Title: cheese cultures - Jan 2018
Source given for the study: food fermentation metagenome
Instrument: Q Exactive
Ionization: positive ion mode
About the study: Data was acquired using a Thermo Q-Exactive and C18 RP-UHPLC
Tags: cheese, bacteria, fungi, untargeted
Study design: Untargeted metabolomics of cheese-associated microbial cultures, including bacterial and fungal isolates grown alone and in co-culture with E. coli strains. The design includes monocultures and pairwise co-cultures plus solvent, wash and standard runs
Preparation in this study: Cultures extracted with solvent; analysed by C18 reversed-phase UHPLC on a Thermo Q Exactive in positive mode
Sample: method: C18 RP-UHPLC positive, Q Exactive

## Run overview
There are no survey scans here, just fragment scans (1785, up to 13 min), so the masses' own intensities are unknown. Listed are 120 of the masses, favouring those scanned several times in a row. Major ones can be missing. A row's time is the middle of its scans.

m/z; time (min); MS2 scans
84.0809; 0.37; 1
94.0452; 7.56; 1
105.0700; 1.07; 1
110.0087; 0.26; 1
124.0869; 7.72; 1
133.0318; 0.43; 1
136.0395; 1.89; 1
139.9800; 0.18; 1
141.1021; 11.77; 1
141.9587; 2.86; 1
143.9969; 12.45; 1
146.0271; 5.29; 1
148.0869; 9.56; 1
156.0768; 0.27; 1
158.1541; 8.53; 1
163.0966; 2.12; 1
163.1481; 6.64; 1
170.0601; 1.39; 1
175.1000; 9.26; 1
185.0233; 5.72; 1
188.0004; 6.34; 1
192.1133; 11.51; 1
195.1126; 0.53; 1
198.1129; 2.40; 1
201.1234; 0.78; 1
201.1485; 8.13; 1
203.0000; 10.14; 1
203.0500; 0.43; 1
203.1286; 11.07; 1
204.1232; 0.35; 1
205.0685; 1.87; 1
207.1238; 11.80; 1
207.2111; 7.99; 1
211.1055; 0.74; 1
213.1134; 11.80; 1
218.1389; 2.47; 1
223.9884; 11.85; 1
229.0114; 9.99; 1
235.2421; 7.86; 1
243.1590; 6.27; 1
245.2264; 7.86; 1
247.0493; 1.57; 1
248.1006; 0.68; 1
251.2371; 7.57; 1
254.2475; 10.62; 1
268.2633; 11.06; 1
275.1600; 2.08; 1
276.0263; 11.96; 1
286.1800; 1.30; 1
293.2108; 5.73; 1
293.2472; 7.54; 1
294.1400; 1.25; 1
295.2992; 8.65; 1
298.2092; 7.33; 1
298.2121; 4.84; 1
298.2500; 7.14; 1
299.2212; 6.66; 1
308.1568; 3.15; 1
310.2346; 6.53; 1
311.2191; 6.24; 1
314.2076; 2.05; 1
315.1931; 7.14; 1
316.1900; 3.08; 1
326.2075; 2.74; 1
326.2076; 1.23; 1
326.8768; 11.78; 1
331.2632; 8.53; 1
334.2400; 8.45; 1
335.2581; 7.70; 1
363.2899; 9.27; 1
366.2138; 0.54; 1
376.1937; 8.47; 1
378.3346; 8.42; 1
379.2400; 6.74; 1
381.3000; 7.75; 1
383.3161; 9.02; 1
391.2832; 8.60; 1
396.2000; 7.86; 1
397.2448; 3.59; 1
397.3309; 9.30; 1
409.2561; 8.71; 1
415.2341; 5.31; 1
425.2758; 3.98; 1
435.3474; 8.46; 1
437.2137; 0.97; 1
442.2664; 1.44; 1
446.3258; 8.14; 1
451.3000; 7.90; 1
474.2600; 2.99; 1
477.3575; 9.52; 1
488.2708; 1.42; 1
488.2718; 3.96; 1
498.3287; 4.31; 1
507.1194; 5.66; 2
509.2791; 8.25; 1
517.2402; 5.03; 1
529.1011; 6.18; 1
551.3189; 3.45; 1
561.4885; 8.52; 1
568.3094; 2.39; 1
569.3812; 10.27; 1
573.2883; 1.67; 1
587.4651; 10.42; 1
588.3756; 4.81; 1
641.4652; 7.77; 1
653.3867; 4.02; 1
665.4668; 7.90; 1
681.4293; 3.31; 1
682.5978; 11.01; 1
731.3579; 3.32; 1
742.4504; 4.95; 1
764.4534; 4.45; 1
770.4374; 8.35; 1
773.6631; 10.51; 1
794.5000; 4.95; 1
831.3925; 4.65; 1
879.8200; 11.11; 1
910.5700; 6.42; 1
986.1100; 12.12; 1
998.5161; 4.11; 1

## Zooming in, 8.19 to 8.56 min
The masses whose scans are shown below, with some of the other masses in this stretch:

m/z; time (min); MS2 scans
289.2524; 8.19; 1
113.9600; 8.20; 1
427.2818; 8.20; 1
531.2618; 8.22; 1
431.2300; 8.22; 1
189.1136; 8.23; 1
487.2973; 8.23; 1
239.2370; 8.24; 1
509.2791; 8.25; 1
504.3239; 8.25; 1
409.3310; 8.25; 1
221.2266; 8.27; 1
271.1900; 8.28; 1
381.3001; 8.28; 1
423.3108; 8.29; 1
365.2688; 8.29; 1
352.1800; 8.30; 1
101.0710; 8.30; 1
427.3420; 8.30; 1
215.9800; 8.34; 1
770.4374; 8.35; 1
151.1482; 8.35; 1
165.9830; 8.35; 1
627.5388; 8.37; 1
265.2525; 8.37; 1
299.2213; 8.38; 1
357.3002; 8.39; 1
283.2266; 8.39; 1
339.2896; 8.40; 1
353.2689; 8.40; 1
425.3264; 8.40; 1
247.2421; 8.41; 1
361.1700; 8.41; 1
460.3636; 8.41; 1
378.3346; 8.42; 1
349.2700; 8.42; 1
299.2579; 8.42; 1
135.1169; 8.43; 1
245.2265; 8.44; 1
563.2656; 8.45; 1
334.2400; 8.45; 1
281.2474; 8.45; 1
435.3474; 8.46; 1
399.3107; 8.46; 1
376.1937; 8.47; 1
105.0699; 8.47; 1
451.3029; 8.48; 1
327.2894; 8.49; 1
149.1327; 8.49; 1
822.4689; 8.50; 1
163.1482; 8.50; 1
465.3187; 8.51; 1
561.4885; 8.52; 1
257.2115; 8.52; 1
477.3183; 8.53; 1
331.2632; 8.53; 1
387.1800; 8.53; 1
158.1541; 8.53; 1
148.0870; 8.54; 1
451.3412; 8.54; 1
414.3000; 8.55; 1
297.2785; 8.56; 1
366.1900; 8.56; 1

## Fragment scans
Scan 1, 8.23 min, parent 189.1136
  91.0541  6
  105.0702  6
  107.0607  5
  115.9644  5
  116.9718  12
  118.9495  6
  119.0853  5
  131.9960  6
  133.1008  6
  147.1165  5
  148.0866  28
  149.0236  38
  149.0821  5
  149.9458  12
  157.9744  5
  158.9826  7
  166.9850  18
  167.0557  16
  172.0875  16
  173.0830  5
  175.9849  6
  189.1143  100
The ion is C10H13N4+. A better scan would help confirm this.

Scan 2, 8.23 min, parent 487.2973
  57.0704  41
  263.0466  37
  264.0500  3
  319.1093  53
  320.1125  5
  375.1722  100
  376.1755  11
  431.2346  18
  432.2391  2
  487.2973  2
[M+H]+ of C29H43O4P; best candidate, uncertain: CC(C)(C)c1cc2c(c(C(C)(C)C)c1)OP(=O)(O)Oc1c(cc(C(C)(C)C)cc1C(C)(C)C)C2. Likely class: Organic phosphoric acids and derivatives.
Peak assignments: m/z 57.0704 C4H9+; m/z 263.0466 C13H12O4P+; m/z 319.1093 C17H20O4P+; m/z 375.1722 C21H28O4P+; m/z 431.2346 C25H36O4P+ (C4H8 lost); m/z 487.2973 C29H44O4P+ (precursor)
Ranked candidates for C29H43O4P [M+H]+: 0.53 CC(C)(C)c1cc2c(c(C(C)(C)C)c1)OP(=O)(O)Oc1c(cc(C(C)(C)C)cc1C(C)(C)C)C2; 0.04 CC(C)(C)c1ccc2c(C(C)(C)C)c1Cc1c(C(C)(C)C)ccc(c1C(C)(C)C)OP(=O)(O)O2; 0.04 COP1(=O)Oc2c(cc(C(C)(C)C)cc2C(C)(C)C)-c2cc(C(C)(C)C)cc(C(C)(C)C)c2O1; 0.04 CC(C)(C)c1cc2c(c(C(C)(C)C)c1)Cc1c(cc(C(C)(C)C)cc1C(C)(C)C)OP(=O)(O)O2; 0.35 not listed

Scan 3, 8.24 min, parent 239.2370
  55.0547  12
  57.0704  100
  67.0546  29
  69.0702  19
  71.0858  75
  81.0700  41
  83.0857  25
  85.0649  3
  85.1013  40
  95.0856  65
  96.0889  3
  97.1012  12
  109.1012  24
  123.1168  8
The ion is C16H31O+. Likely class: Fatty Acyls.
Peak assignments: m/z 55.0547 C4H7+; m/z 57.0704 C4H9+; m/z 67.0546 C5H7+; m/z 69.0702 C5H9+; m/z 71.0858 C5H11+; m/z 81.0700 C6H9+; m/z 83.0857 C6H11+; m/z 85.1013 C6H13+; m/z 95.0856 C7H11+; m/z 97.1012 C7H13+; m/z 109.1012 C8H13+; m/z 123.1168 C9H15+

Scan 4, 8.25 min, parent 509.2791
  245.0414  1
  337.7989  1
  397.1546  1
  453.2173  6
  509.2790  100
Comes out with scan 2, and together they fit one molecule, C29H43O4P, as [M+H]+ there and [M+Na]+ here. [M+Na]+ of C29H43O4P; best candidate, uncertain: CC(C)(C)c1cc2c(c(C(C)(C)C)c1)OP(=O)(O)Oc1c(cc(C(C)(C)C)cc1C(C)(C)C)C2. Another ion of the same compound would help confirm this.
Peak assignments: m/z 397.1546 C21H27NaO4P+; m/z 453.2173 C25H35NaO4P+ (C4H8 lost); m/z 509.2790 C29H43NaO4P+ (precursor)

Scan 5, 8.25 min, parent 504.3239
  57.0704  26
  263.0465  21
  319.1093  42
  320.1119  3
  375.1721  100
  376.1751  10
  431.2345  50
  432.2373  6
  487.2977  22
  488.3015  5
Elutes with scan 2, and together they fit one molecule, C29H43O4P, as [M+H]+ there and [M+NH4]+ here. [M+NH4]+ of C29H43O4P; best candidate, uncertain: CC(C)(C)c1cc2c(c(C(C)(C)C)c1)OP(=O)(O)Oc1c(cc(C(C)(C)C)cc1C(C)(C)C)C2.
Peak assignments: m/z 57.0704 C4H9+; m/z 263.0465 C13H12O4P+; m/z 319.1093 C17H20O4P+; m/z 375.1721 C21H28O4P+; m/z 431.2345 C25H36O4P+ (C4H11N lost); m/z 487.2977 C29H44O4P+ (NH3 lost)
Ranked candidates for C29H43O4P [M+NH4]+: 0.62 CC(C)(C)c1cc2c(c(C(C)(C)C)c1)OP(=O)(O)Oc1c(cc(C(C)(C)C)cc1C(C)(C)C)C2; 0.38 not listed

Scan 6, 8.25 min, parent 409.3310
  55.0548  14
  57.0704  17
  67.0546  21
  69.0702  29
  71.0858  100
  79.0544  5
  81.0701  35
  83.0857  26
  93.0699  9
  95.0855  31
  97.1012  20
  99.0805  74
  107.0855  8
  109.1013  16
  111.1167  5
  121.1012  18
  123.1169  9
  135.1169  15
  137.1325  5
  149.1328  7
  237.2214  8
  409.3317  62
The ion is C25H45O4+.
Peak assignments: m/z 55.0548 C4H7+; m/z 57.0704 C4H9+; m/z 67.0546 C5H7+; m/z 69.0702 C5H9+; m/z 71.0858 C5H11+; m/z 79.0544 C6H7+; m/z 81.0701 C6H9+; m/z 83.0857 C6H11+; m/z 93.0699 C7H9+; m/z 95.0855 C7H11+; m/z 97.1012 C7H13+; m/z 99.0805 C6H11O+; m/z 107.0855 C8H11+; m/z 109.1013 C8H13+; m/z 111.1167 C8H15+; m/z 121.1012 C9H13+; m/z 123.1169 C9H15+; m/z 135.1169 C10H15+; m/z 137.1325 C10H17+; m/z 149.1328 C11H17+; m/z 237.2214 C16H29O+; m/z 409.3317 C25H45O4+ (precursor)

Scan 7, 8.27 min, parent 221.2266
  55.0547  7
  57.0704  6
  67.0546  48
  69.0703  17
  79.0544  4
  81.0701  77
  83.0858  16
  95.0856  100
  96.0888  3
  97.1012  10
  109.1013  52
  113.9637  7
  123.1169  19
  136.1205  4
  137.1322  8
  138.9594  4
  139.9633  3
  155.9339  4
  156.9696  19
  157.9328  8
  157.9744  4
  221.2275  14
The ion is C16H29+.
Peak assignments: m/z 55.0547 C4H7+; m/z 57.0704 C4H9+; m/z 67.0546 C5H7+; m/z 69.0703 C5H9+; m/z 79.0544 C6H7+; m/z 81.0701 C6H9+; m/z 83.0858 C6H11+; m/z 95.0856 C7H11+; m/z 97.1012 C7H13+; m/z 109.1013 C8H13+; m/z 123.1169 C9H15+ (C7H14 lost); m/z 137.1322 C10H17+ (C6H12 lost); m/z 221.2275 C16H29+ (precursor)

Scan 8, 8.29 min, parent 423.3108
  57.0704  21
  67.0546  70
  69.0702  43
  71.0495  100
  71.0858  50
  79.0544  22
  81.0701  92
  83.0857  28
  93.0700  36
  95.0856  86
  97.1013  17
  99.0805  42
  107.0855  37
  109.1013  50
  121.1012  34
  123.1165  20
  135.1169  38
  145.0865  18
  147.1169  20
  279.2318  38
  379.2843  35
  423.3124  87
The ion is C25H43O5+.
Peak assignments: m/z 57.0704 C4H9+; m/z 67.0546 C5H7+; m/z 69.0702 C5H9+; m/z 71.0495 C4H7O+; m/z 71.0858 C5H11+; m/z 79.0544 C6H7+; m/z 81.0701 C6H9+; m/z 83.0857 C6H11+; m/z 93.0700 C7H9+; m/z 95.0856 C7H11+; m/z 97.1013 C7H13+; m/z 99.0805 C6H11O+; m/z 107.0855 C8H11+; m/z 109.1013 C8H13+; m/z 121.1012 C9H13+; m/z 123.1165 C9H15+; m/z 135.1169 C10H15+; m/z 145.0865 C7H13O3+; m/z 147.1169 C11H15+; m/z 279.2318 C18H31O2+; m/z 379.2843 C23H39O4+ (C2H4O lost); m/z 423.3124 C25H43O5+ (precursor)

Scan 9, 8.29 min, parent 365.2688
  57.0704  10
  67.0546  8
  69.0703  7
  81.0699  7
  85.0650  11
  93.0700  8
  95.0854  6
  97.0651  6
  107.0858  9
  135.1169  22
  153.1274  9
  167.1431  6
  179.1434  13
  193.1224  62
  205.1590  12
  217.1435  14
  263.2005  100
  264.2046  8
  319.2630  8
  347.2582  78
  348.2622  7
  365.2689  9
The ion is C22H37O4+.
Peak assignments: m/z 57.0704 C4H9+; m/z 67.0546 C5H7+; m/z 69.0703 C5H9+; m/z 81.0699 C6H9+; m/z 85.0650 C5H9O+; m/z 93.0700 C7H9+; m/z 95.0854 C7H11+; m/z 97.0651 C6H9O+; m/z 107.0858 C8H11+; m/z 135.1169 C10H15+; m/z 153.1274 C10H17O+; m/z 167.1431 C11H19O+; m/z 179.1434 C12H19O+; m/z 193.1224 C12H17O2+; m/z 205.1590 C14H21O+; m/z 217.1435 C11H21O4+; m/z 263.2005 C17H27O2+; m/z 319.2630 C21H35O2+ (CH2O2 lost); m/z 347.2582 C22H35O3+ (H2O lost); m/z 365.2689 C22H37O4+ (precursor)

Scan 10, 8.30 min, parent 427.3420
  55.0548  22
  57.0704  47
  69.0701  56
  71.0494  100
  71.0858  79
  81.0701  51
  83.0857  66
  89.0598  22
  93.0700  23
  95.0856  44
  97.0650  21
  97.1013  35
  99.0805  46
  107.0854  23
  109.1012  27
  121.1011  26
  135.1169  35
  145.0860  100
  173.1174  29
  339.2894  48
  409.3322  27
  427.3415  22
Tentative composition C25H47O5+.
Peak assignments: m/z 55.0548 C4H7+; m/z 57.0704 C4H9+; m/z 69.0701 C5H9+; m/z 71.0494 C4H7O+; m/z 71.0858 C5H11+; m/z 81.0701 C6H9+; m/z 83.0857 C6H11+; m/z 93.0700 C7H9+; m/z 95.0856 C7H11+; m/z 97.0650 C6H9O+; m/z 97.1013 C7H13+; m/z 99.0805 C6H11O+; m/z 107.0854 C8H11+; m/z 109.1012 C8H13+; m/z 121.1011 C9H13+; m/z 135.1169 C10H15+; m/z 145.0860 C7H13O3+; m/z 173.1174 C9H17O3+; m/z 339.2894 C21H39O3+ (C4H8O2 lost); m/z 409.3322 C25H45O4+ (H2O lost); m/z 427.3415 C25H47O5+ (precursor)

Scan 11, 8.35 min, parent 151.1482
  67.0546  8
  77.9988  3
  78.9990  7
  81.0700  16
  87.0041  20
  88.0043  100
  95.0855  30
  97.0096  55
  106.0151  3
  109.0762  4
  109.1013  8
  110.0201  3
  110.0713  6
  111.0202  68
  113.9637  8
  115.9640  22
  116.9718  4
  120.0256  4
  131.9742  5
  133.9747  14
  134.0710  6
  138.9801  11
Tentative composition C11H19+. This spectrum alone may not be enough to confirm it. Some main peaks are unassigned, so the spectrum may be mixed.

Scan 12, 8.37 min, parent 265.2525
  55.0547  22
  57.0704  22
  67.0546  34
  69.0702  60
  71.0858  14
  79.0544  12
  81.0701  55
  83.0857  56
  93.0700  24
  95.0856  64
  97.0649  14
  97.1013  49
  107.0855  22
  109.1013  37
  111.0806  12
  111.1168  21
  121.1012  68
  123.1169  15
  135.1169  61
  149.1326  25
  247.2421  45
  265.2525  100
The ion is C18H33O+.
Peak assignments: m/z 55.0547 C4H7+; m/z 57.0704 C4H9+; m/z 67.0546 C5H7+; m/z 69.0702 C5H9+; m/z 71.0858 C5H11+; m/z 79.0544 C6H7+; m/z 81.0701 C6H9+; m/z 83.0857 C6H11+; m/z 93.0700 C7H9+; m/z 95.0856 C7H11+; m/z 97.0649 C6H9O+; m/z 97.1013 C7H13+; m/z 107.0855 C8H11+; m/z 109.1013 C8H13+; m/z 111.0806 C7H11O+; m/z 111.1168 C8H15+; m/z 121.1012 C9H13+; m/z 123.1169 C9H15+; m/z 135.1169 C10H15+; m/z 149.1326 C11H17+; m/z 247.2421 C18H31+ (H2O lost); m/z 265.2525 C18H33O+ (precursor)

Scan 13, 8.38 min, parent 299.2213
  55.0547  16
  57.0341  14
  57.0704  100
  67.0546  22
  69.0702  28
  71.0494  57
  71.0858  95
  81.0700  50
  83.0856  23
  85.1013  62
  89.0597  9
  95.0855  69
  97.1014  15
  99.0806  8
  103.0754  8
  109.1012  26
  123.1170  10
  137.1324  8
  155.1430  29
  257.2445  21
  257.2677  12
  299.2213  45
The ion is C17H31O4+.
Peak assignments: m/z 55.0547 C4H7+; m/z 57.0341 C3H5O+; m/z 57.0704 C4H9+; m/z 67.0546 C5H7+; m/z 69.0702 C5H9+; m/z 71.0494 C4H7O+; m/z 71.0858 C5H11+; m/z 81.0700 C6H9+; m/z 83.0856 C6H11+; m/z 85.1013 C6H13+; m/z 95.0855 C7H11+; m/z 97.1014 C7H13+; m/z 99.0806 C6H11O+; m/z 103.0754 C5H11O2+; m/z 109.1012 C8H13+; m/z 123.1170 C9H15+; m/z 137.1324 C10H17+; m/z 155.1430 C10H19O+; m/z 299.2213 C17H31O4+ (precursor)
Ranked candidates for C17H30O4 [M+H]+: 0.12 CCCCCCCCCCCC(=O)C1C(=O)OCC1CO (in silico); 0.88 not listed

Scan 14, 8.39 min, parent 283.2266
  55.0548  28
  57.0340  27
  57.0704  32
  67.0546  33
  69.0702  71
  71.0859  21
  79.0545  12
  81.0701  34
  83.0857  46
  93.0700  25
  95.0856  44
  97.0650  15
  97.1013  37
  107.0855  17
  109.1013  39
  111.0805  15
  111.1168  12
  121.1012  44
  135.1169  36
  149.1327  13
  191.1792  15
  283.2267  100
Ion C17H31O3+, likely [M+H-H2O]+ of C17H32O4; structure open. Likely class: Glycerolipids.
Peak assignments: m/z 55.0548 C4H7+; m/z 57.0340 C3H5O+; m/z 57.0704 C4H9+; m/z 67.0546 C5H7+; m/z 69.0702 C5H9+; m/z 71.0859 C5H11+; m/z 79.0545 C6H7+; m/z 81.0701 C6H9+; m/z 83.0857 C6H11+; m/z 93.0700 C7H9+; m/z 95.0856 C7H11+; m/z 97.0650 C6H9O+; m/z 97.1013 C7H13+; m/z 107.0855 C8H11+; m/z 109.1013 C8H13+; m/z 111.0805 C7H11O+; m/z 111.1168 C8H15+; m/z 121.1012 C9H13+; m/z 135.1169 C10H15+; m/z 149.1327 C11H17+; m/z 191.1792 C14H23+ (C3H8O3 lost); m/z 283.2267 C17H31O3+ (precursor)

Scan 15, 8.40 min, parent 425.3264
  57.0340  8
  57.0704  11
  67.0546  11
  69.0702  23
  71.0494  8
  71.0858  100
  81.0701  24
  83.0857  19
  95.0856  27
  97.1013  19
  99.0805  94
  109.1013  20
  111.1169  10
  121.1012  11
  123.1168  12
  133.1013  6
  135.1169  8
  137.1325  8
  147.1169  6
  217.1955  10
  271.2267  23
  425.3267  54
The ion is C25H45O5+.
Peak assignments: m/z 57.0340 C3H5O+; m/z 57.0704 C4H9+; m/z 67.0546 C5H7+; m/z 69.0702 C5H9+; m/z 71.0494 C4H7O+; m/z 71.0858 C5H11+; m/z 81.0701 C6H9+; m/z 83.0857 C6H11+; m/z 95.0856 C7H11+; m/z 97.1013 C7H13+; m/z 99.0805 C6H11O+; m/z 109.1013 C8H13+; m/z 111.1169 C8H15+; m/z 121.1012 C9H13+; m/z 123.1168 C9H15+; m/z 133.1013 C10H13+; m/z 135.1169 C10H15+; m/z 137.1325 C10H17+; m/z 147.1169 C11H15+; m/z 217.1955 C16H25+; m/z 271.2267 C16H31O3+; m/z 425.3267 C25H45O5+ (precursor)

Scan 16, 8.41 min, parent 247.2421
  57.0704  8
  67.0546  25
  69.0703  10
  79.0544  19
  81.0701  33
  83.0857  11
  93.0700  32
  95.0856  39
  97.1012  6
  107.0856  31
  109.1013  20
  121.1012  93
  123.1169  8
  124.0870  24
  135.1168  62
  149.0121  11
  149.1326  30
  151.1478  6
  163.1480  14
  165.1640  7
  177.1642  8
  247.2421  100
The ion is C18H31+.
Peak assignments: m/z 57.0704 C4H9+; m/z 67.0546 C5H7+; m/z 69.0703 C5H9+; m/z 79.0544 C6H7+; m/z 81.0701 C6H9+; m/z 83.0857 C6H11+; m/z 93.0700 C7H9+; m/z 95.0856 C7H11+; m/z 97.1012 C7H13+; m/z 107.0856 C8H11+; m/z 109.1013 C8H13+; m/z 121.1012 C9H13+; m/z 123.1169 C9H15+; m/z 135.1168 C10H15+; m/z 149.1326 C11H17+ (C7H14 lost); m/z 151.1478 C11H19+ (C7H12 lost); m/z 163.1480 C12H19+ (C6H12 lost); m/z 165.1640 C12H21+ (C6H10 lost); m/z 177.1642 C13H21+ (C5H10 lost); m/z 247.2421 C18H31+ (precursor)

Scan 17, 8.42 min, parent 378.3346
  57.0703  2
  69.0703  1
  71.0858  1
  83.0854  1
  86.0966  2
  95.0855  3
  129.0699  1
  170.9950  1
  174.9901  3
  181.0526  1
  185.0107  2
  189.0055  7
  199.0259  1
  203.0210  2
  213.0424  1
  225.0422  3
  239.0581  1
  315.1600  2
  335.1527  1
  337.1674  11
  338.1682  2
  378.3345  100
By mass alone: 129.0699 C10H9+, 95.0855 C7H11+, 86.0966 C5H12N+, 83.0854 C6H11+, 71.0858 C5H11+, 69.0703 C5H9+, 57.0703 C4H9+.

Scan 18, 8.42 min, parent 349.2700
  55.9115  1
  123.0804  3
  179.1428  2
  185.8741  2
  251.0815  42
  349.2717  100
Tentative composition C20H38NaO3+. Another ion of the same compound would help confirm this.

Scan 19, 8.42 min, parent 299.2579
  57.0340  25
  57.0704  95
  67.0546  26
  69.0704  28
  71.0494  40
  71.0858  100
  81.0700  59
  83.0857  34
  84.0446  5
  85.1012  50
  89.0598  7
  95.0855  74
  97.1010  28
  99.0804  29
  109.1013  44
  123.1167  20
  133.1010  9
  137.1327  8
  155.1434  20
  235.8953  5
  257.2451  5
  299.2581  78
The ion is C18H35O3+.
Peak assignments: m/z 57.0340 C3H5O+; m/z 57.0704 C4H9+; m/z 67.0546 C5H7+; m/z 69.0704 C5H9+; m/z 71.0494 C4H7O+; m/z 71.0858 C5H11+; m/z 81.0700 C6H9+; m/z 83.0857 C6H11+; m/z 85.1012 C6H13+; m/z 95.0855 C7H11+; m/z 97.1010 C7H13+; m/z 99.0804 C6H11O+; m/z 109.1013 C8H13+; m/z 123.1167 C9H15+; m/z 133.1010 C10H13+; m/z 137.1327 C10H17+; m/z 155.1434 C10H19O+; m/z 299.2581 C18H35O3+ (precursor)

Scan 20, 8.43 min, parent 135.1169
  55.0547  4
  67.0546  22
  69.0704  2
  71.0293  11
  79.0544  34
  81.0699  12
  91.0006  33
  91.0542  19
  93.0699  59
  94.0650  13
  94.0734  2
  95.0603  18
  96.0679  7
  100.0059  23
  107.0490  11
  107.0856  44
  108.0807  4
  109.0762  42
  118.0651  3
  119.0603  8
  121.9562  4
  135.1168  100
The ion is C10H15+.
Peak assignments: m/z 55.0547 C4H7+ (C6H8 lost); m/z 67.0546 C5H7+ (C5H8 lost); m/z 79.0544 C6H7+ (C4H8 lost); m/z 81.0699 C6H9+ (C4H6 lost); m/z 91.0542 C7H7+ (C3H8 lost); m/z 93.0699 C7H9+ (C3H6 lost); m/z 107.0856 C8H11+ (C2H4 lost); m/z 135.1168 C10H15+ (precursor)

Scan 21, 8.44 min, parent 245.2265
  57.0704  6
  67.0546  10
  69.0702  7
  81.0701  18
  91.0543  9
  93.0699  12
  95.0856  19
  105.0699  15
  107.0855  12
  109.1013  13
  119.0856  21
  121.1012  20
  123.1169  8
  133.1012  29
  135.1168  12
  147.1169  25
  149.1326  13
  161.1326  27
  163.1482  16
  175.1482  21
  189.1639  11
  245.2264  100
Precursor ion composition C18H29+; no structure assigned.
Peak assignments: m/z 57.0704 C4H9+; m/z 67.0546 C5H7+; m/z 69.0702 C5H9+; m/z 81.0701 C6H9+; m/z 91.0543 C7H7+; m/z 93.0699 C7H9+; m/z 95.0856 C7H11+; m/z 105.0699 C8H9+; m/z 107.0855 C8H11+; m/z 109.1013 C8H13+; m/z 119.0856 C9H11+; m/z 121.1012 C9H13+; m/z 123.1169 C9H15+; m/z 133.1012 C10H13+; m/z 135.1168 C10H15+; m/z 147.1169 C11H15+ (C7H14 lost); m/z 149.1326 C11H17+ (C7H12 lost); m/z 161.1326 C12H17+ (C6H12 lost); m/z 163.1482 C12H19+ (C6H10 lost); m/z 175.1482 C13H19+ (C5H10 lost); m/z 189.1639 C14H21+ (C4H8 lost); m/z 245.2264 C18H29+ (precursor)

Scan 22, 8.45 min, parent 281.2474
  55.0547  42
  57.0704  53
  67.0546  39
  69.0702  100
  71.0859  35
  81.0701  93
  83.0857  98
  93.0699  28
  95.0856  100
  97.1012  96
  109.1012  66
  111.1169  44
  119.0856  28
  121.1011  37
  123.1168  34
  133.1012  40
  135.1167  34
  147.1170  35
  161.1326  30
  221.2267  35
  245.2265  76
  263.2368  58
The ion is C18H33O2+.
Peak assignments: m/z 55.0547 C4H7+; m/z 57.0704 C4H9+; m/z 67.0546 C5H7+; m/z 69.0702 C5H9+; m/z 71.0859 C5H11+; m/z 81.0701 C6H9+; m/z 83.0857 C6H11+; m/z 93.0699 C7H9+; m/z 95.0856 C7H11+; m/z 97.1012 C7H13+; m/z 109.1012 C8H13+; m/z 111.1169 C8H15+; m/z 119.0856 C9H11+; m/z 121.1011 C9H13+; m/z 123.1168 C9H15+; m/z 133.1012 C10H13+; m/z 135.1167 C10H15+; m/z 147.1170 C11H15+; m/z 221.2267 C16H29+ (C2H4O2 lost); m/z 245.2265 C18H29+ (2 H2O lost); m/z 263.2368 C18H31O+ (H2O lost)

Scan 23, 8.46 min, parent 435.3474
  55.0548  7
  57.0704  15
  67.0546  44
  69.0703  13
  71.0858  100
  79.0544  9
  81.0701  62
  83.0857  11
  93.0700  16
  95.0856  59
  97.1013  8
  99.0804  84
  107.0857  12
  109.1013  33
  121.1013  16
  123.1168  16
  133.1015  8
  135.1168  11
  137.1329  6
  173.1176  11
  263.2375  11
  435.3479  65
The ion is C27H47O4+.
Peak assignments: m/z 55.0548 C4H7+; m/z 57.0704 C4H9+; m/z 67.0546 C5H7+; m/z 69.0703 C5H9+; m/z 71.0858 C5H11+; m/z 79.0544 C6H7+; m/z 81.0701 C6H9+; m/z 83.0857 C6H11+; m/z 93.0700 C7H9+; m/z 95.0856 C7H11+; m/z 97.1013 C7H13+; m/z 99.0804 C6H11O+; m/z 107.0857 C8H11+; m/z 109.1013 C8H13+; m/z 121.1013 C9H13+; m/z 123.1168 C9H15+; m/z 133.1015 C10H13+; m/z 135.1168 C10H15+; m/z 137.1329 C10H17+; m/z 173.1176 C9H17O3+; m/z 263.2375 C18H31O+; m/z 435.3479 C27H47O4+ (precursor)

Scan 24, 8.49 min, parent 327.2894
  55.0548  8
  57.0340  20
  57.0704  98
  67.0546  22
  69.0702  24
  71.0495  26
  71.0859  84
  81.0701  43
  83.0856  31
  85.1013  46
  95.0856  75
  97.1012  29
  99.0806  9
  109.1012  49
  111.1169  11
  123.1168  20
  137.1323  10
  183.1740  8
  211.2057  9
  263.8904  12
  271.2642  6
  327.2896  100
The ion is C20H39O3+.
Peak assignments: m/z 55.0548 C4H7+; m/z 57.0340 C3H5O+; m/z 57.0704 C4H9+; m/z 67.0546 C5H7+; m/z 69.0702 C5H9+; m/z 71.0495 C4H7O+; m/z 71.0859 C5H11+; m/z 81.0701 C6H9+; m/z 83.0856 C6H11+; m/z 85.1013 C6H13+; m/z 95.0856 C7H11+; m/z 97.1012 C7H13+; m/z 99.0806 C6H11O+; m/z 109.1012 C8H13+; m/z 111.1169 C8H15+; m/z 123.1168 C9H15+; m/z 137.1323 C10H17+; m/z 183.1740 C12H23O+; m/z 211.2057 C14H27O+; m/z 271.2642 C17H35O2+ (C3H4O lost); m/z 327.2896 C20H39O3+ (precursor)

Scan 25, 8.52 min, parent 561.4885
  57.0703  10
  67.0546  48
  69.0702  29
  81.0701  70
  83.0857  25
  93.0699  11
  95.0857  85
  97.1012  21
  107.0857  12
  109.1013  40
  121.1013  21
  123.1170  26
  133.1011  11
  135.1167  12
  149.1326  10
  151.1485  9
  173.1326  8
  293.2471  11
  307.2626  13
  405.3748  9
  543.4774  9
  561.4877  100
The ion is C36H65O4+.
Peak assignments: m/z 57.0703 C4H9+; m/z 67.0546 C5H7+; m/z 69.0702 C5H9+; m/z 81.0701 C6H9+; m/z 83.0857 C6H11+; m/z 93.0699 C7H9+; m/z 95.0857 C7H11+; m/z 97.1012 C7H13+; m/z 107.0857 C8H11+; m/z 109.1013 C8H13+; m/z 121.1013 C9H13+; m/z 123.1170 C9H15+; m/z 133.1011 C10H13+; m/z 135.1167 C10H15+; m/z 149.1326 C11H17+; m/z 151.1485 C11H19+; m/z 173.1326 C13H17+; m/z 293.2471 C19H33O2+; m/z 307.2626 C20H35O2+; m/z 405.3748 C27H49O2+; m/z 543.4774 C36H63O3+ (H2O lost); m/z 561.4877 C36H65O4+ (precursor)

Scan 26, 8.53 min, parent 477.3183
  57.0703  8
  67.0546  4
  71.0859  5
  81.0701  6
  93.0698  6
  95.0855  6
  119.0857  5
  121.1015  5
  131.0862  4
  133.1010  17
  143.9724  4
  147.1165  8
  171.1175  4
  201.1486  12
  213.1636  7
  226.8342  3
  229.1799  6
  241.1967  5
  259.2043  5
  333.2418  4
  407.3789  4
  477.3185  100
By mass alone: 171.1175 C13H15+, 147.1165 C11H15+, 133.1010 C10H13+, 131.0862 C10H11+, 121.1015 C9H13+, 119.0857 C9H11+, 95.0855 C7H11+, 93.0698 C7H9+, 81.0701 C6H9+, 71.0859 C5H11+, 67.0546 C5H7+, 57.0703 C4H9+. Tentative formulas, best first: C26H46NaO6+ 0.22.

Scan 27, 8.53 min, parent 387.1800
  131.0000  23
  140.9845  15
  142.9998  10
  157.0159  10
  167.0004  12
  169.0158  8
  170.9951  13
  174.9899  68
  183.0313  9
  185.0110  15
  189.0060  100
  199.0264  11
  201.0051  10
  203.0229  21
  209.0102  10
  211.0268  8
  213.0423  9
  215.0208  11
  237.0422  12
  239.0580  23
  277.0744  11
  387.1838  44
Reads as metal adduct ion. A better scan would help confirm this.

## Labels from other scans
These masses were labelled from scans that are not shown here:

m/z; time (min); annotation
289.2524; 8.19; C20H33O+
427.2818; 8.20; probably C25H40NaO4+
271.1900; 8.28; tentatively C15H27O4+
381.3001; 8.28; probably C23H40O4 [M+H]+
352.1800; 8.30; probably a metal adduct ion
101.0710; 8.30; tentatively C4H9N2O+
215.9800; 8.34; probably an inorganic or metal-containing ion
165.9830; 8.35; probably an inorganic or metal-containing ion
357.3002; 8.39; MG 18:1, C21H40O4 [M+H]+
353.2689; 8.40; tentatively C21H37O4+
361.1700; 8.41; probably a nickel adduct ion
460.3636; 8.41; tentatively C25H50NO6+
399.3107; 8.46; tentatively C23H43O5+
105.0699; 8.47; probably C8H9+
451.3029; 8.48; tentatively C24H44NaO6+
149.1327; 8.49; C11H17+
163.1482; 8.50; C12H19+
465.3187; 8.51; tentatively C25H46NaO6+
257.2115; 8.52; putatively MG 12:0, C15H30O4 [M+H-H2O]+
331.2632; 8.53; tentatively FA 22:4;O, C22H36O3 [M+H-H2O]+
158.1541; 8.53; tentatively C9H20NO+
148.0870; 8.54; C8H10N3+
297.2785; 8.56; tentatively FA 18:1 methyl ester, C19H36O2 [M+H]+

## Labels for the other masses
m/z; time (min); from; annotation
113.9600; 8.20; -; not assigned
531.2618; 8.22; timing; probably [M+2Na-H]+ of the molecule that gives 487.2973 (C29H43O4P), usually a lab contaminant
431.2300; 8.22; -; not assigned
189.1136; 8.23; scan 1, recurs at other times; probably C10H13N4+ (perhaps background, or a peak's tail)
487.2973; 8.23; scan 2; tentatively CC(C)(C)c1cc2c(c(C(C)(C)C)c1)OP(=O)(O)Oc1c(cc(C(C)(C)C)cc1C(C)(C)C)C2, C29H43O4P [M+H]+, usually a lab contaminant
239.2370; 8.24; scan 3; C16H31O+
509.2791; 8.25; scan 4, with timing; probably [M+Na]+ of the molecule that gives 487.2973 (C29H43O4P), usually a lab contaminant
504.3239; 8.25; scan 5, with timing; probably [M+NH4]+ of the molecule that gives 487.2973 (C29H43O4P), usually a lab contaminant
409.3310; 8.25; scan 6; C25H45O4+
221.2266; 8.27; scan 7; C16H29+
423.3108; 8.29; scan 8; C25H43O5+
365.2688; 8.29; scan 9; C22H37O4+
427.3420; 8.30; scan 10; tentatively C25H47O5+
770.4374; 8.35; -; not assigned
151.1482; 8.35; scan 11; tentatively C11H19+ (the spectrum may be mixed)
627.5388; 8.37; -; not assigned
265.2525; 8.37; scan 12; C18H33O+
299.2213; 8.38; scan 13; C17H31O4+
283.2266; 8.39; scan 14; probably C17H32O4 [M+H-H2O]+
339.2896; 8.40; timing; probably [M+H-H2O]+ of the molecule that gives 357.3002 (MG 18:1)
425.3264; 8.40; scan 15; C25H45O5+
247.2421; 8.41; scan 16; C18H31+
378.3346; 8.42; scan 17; not assigned
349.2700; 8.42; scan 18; tentatively C20H38NaO3+
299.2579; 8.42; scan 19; C18H35O3+
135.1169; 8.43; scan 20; C10H15+
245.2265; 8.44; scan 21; C18H29+
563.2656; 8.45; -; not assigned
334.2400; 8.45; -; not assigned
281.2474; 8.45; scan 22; C18H33O2+
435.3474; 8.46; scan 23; C27H47O4+
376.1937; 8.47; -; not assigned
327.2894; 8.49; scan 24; C20H39O3+
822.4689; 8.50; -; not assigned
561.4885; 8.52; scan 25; C36H65O4+
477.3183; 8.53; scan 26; not assigned
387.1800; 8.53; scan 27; probably a metal adduct ion
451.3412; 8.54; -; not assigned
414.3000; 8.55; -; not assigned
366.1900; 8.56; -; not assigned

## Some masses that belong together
- At 8.23 min, 4 masses probably come from one molecule, tentatively CC(C)(C)c1cc2c(c(C(C)(C)C)c1)OP(=O)(O)Oc1c(cc(C(C)(C)C)cc1C(C)(C)C)C2 (C29H43O4P), usually a lab contaminant: 487.2973 [M+H]+, 509.2791 [M+Na]+, 504.3239 [M+NH4]+ and 531.2618 [M+2Na-H]+.
- At 8.39 min, 2 masses probably come from one molecule, MG 18:1 (C21H40O4): 357.3002 [M+H]+ and 339.2896 [M+H-H2O]+.